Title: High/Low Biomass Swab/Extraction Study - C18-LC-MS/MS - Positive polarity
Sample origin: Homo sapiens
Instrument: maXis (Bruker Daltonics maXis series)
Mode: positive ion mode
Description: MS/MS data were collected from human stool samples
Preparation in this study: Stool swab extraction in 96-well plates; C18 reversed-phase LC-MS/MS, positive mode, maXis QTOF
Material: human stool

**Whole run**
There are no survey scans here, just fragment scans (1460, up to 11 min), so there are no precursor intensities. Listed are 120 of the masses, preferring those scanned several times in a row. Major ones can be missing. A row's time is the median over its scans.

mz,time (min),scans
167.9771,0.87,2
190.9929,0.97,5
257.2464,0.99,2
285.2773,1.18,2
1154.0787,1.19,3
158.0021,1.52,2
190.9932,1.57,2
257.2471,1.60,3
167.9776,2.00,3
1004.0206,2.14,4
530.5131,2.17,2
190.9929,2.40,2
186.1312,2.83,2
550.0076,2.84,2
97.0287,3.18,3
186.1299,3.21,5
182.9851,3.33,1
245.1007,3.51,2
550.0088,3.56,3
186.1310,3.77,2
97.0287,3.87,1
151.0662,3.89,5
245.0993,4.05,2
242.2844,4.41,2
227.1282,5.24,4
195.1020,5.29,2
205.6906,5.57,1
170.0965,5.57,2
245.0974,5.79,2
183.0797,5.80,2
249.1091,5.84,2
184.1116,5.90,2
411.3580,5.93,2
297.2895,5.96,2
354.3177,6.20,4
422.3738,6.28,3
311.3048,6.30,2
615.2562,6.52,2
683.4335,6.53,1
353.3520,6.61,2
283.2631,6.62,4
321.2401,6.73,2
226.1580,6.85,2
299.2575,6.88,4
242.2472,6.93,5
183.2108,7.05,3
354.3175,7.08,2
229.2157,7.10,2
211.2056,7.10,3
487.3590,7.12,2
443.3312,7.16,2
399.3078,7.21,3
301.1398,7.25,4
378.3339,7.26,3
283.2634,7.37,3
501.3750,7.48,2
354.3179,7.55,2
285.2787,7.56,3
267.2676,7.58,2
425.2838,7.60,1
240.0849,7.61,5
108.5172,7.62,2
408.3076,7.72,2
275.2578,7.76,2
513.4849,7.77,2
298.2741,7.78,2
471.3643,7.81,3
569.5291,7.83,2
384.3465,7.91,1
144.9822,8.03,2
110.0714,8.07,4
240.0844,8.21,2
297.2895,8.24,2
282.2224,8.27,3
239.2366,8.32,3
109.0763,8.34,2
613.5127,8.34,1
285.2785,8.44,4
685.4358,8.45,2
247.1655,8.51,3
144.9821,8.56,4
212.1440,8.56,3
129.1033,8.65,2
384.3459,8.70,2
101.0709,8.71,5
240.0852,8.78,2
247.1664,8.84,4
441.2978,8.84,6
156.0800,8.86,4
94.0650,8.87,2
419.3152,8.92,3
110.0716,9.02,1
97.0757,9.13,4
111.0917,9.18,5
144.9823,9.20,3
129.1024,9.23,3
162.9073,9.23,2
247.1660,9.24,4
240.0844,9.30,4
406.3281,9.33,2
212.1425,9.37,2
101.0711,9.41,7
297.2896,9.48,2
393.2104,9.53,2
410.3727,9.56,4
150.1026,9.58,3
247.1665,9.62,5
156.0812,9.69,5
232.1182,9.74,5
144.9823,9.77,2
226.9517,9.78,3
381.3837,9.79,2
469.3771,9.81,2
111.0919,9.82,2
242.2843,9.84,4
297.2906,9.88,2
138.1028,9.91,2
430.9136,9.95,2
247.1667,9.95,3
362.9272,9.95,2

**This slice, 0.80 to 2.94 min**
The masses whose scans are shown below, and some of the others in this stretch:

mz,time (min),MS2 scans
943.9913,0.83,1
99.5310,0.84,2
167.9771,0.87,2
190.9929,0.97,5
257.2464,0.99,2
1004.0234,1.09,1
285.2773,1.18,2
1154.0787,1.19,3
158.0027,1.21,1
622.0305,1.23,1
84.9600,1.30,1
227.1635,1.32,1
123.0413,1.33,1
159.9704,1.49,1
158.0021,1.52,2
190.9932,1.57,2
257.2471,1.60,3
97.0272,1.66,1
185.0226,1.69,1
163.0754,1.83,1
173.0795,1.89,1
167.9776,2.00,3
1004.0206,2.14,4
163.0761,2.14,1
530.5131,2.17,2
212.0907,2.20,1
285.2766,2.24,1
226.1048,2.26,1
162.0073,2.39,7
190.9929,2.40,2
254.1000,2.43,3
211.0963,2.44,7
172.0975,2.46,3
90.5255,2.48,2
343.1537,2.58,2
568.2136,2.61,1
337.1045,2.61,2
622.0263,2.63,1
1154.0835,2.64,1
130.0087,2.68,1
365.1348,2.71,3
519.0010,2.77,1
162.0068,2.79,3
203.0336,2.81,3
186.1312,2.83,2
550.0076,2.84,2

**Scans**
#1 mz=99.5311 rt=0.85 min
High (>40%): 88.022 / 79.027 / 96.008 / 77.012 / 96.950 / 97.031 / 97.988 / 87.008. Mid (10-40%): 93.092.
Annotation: Unassigned.

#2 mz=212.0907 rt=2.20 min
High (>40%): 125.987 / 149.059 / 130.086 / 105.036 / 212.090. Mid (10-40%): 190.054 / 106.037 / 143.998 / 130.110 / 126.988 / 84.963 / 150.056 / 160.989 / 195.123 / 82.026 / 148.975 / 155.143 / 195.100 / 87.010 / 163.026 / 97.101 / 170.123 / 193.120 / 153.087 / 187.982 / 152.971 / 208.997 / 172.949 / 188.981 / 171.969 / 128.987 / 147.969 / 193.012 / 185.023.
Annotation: Ion formula probably C8H15NNaO4+. Another ion of the same compound would help confirm this. Much of the strong signal is not assigned to this ion.

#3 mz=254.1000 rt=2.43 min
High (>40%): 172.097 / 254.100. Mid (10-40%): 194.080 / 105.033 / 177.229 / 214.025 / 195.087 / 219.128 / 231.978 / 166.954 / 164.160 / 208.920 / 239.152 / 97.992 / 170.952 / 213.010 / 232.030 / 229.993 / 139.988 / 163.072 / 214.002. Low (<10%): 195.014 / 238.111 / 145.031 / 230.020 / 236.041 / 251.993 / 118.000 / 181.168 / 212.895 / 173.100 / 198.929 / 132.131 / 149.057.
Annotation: Neutral losses: C2H4O2 to 194.080. Ion formula probably C10H17NNaO5+. Another ion of the same compound would help confirm this.

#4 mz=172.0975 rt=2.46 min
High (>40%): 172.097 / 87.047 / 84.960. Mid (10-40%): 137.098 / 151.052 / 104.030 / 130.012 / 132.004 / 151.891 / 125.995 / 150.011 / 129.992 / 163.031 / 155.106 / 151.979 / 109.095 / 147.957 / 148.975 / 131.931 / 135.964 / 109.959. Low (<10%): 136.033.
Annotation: Ion formula probably C8H14NO3+. A better scan would help confirm this. Much of the strong signal is not assigned to this ion.

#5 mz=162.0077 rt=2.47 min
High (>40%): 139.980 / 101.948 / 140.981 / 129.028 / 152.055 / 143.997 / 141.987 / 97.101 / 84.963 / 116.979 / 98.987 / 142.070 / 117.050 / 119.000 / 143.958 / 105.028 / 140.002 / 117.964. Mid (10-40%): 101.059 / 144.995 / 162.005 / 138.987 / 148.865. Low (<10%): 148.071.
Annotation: Neutral losses: H2O to 143.997.

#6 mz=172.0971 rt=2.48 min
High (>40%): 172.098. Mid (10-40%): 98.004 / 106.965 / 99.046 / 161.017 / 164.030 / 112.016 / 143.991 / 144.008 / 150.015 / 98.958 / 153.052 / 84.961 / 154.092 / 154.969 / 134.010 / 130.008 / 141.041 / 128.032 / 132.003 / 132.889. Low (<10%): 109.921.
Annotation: Ion formula probably C8H14NO3+. A better scan would help confirm this. Much of the strong signal is not assigned to this ion.

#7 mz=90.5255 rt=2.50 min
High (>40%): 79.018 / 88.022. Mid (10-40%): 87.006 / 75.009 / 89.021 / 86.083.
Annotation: Not annotated.

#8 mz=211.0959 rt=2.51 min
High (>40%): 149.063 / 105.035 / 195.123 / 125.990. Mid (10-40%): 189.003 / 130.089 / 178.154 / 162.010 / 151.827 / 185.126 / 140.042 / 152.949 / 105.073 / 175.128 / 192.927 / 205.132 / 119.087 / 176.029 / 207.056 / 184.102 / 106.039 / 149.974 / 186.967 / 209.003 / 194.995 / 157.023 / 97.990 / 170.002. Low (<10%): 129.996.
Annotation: Ion formula probably C11H15O4+. A better scan would help confirm this. Much of the strong signal is not assigned to this ion.

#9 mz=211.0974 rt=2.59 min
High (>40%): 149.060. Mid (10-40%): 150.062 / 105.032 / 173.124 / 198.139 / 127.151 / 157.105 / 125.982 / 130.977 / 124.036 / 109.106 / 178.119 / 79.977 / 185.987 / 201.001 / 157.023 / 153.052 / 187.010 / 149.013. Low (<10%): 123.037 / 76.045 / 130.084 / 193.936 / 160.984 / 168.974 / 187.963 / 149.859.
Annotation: Ion formula probably C11H15O4+. Much of the strong signal is not assigned to this ion.

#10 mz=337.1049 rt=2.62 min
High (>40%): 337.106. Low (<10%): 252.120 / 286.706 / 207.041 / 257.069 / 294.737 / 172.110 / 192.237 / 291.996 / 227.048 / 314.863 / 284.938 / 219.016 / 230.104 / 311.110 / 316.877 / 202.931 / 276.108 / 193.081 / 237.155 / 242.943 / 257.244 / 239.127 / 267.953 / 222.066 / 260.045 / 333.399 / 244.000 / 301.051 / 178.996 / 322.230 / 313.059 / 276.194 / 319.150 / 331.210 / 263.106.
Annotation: Neutral losses: C2H2O3 to 263.106. Ion formula probably C18H18NaO5+. Another ion of the same compound would help confirm this.

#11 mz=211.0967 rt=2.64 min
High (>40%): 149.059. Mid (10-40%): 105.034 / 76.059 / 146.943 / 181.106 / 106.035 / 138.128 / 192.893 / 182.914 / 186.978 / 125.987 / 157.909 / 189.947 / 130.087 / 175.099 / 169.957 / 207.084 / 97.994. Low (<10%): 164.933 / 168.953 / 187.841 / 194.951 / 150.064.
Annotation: Ion formula probably C11H15O4+. Much of the strong signal is not assigned to this ion.

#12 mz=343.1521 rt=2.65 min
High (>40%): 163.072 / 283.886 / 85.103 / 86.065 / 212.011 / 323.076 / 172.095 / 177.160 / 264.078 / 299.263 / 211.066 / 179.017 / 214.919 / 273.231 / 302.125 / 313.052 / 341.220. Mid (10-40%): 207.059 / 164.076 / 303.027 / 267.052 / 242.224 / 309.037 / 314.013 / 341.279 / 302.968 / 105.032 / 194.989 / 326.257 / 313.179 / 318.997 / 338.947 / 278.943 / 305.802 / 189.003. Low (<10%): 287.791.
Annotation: Composition C20H23O5+; not identified further. A better scan would help confirm this. Much of the strong signal is not assigned to this ion.

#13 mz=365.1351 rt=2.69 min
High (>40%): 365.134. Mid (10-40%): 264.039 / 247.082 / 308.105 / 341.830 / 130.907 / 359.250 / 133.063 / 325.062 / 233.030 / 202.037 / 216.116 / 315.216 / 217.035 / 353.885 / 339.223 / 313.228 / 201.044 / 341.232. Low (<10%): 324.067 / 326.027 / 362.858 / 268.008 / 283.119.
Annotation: Ion formula probably C20H22NaO5+. Another ion of the same compound would help confirm this.

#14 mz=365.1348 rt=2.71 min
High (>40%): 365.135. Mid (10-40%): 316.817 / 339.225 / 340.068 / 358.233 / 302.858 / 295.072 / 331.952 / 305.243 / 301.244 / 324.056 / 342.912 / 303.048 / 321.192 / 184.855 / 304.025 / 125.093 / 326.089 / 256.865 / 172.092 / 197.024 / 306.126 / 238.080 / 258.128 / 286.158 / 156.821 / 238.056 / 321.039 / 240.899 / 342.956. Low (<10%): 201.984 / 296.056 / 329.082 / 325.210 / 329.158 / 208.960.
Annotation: Ion formula probably C20H22NaO5+. Another ion of the same compound would help confirm this. Much of the strong signal is not assigned to this ion.

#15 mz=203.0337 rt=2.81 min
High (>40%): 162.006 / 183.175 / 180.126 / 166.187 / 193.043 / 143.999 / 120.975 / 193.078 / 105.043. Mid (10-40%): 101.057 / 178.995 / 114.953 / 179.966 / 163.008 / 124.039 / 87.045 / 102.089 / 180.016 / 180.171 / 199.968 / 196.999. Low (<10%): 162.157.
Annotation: Ion formula probably C9H8NaO4+. Another ion of the same compound would help confirm this. Much of the strong signal is not assigned to this ion.

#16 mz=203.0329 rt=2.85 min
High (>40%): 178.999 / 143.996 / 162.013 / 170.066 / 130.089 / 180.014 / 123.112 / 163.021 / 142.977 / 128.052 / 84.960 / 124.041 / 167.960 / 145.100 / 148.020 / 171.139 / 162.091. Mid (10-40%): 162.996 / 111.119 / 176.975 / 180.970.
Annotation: Ion formula probably C9H8NaO4+. Another ion of the same compound would help confirm this. Much of the strong signal is not assigned to this ion.

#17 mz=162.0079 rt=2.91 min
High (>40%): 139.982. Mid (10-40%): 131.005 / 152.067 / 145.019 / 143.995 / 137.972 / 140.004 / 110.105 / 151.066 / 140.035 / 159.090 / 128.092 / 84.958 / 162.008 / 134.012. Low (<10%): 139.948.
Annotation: Neutral losses: CO to 134.012.

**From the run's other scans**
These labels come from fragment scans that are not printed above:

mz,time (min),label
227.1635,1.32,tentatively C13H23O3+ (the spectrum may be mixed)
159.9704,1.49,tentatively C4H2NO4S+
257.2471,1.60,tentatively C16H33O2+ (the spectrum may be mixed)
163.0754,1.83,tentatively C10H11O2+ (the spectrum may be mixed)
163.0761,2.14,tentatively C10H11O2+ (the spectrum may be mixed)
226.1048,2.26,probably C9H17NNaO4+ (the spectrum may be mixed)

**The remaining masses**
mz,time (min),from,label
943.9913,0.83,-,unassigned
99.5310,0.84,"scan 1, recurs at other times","unassigned (perhaps background, or a peak's tail)"
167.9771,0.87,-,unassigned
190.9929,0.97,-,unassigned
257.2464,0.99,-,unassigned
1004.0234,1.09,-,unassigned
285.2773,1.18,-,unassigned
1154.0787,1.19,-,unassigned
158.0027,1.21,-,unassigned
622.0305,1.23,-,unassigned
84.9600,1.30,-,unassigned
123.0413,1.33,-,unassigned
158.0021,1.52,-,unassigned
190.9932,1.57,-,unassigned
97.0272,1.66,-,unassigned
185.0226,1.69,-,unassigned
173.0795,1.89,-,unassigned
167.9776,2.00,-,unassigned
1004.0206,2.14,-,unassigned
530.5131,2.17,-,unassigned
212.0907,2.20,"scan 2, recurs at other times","tentatively C8H15NNaO4+ (the spectrum may be mixed) (perhaps background, or a peak's tail)"
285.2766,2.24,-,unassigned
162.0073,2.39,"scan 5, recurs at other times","unassigned (perhaps background, or a peak's tail)"
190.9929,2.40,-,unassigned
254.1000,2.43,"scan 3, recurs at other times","tentatively C10H17NNaO5+ (perhaps background, or a peak's tail)"
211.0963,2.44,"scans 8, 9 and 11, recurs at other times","tentatively C11H15O4+ (the spectrum may be mixed) (perhaps background, or a peak's tail)"
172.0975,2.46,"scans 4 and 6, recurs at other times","tentatively C8H14NO3+ (the spectrum may be mixed) (perhaps background, or a peak's tail)"
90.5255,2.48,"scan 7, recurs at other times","unassigned (perhaps background, or a peak's tail)"
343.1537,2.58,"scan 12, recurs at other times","probably C20H23O5+ (the spectrum may be mixed) (perhaps background, or a peak's tail)"
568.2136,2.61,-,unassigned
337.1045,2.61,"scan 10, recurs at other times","tentatively C18H18NaO5+ (perhaps background, or a peak's tail)"
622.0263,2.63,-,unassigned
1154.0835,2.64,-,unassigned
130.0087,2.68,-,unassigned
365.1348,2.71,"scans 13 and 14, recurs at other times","tentatively C20H22NaO5+ (perhaps background, or a peak's tail)"
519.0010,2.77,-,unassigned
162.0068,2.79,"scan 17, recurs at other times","unassigned (perhaps background, or a peak's tail)"
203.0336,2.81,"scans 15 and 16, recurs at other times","tentatively C9H8NaO4+ (the spectrum may be mixed) (perhaps background, or a peak's tail)"
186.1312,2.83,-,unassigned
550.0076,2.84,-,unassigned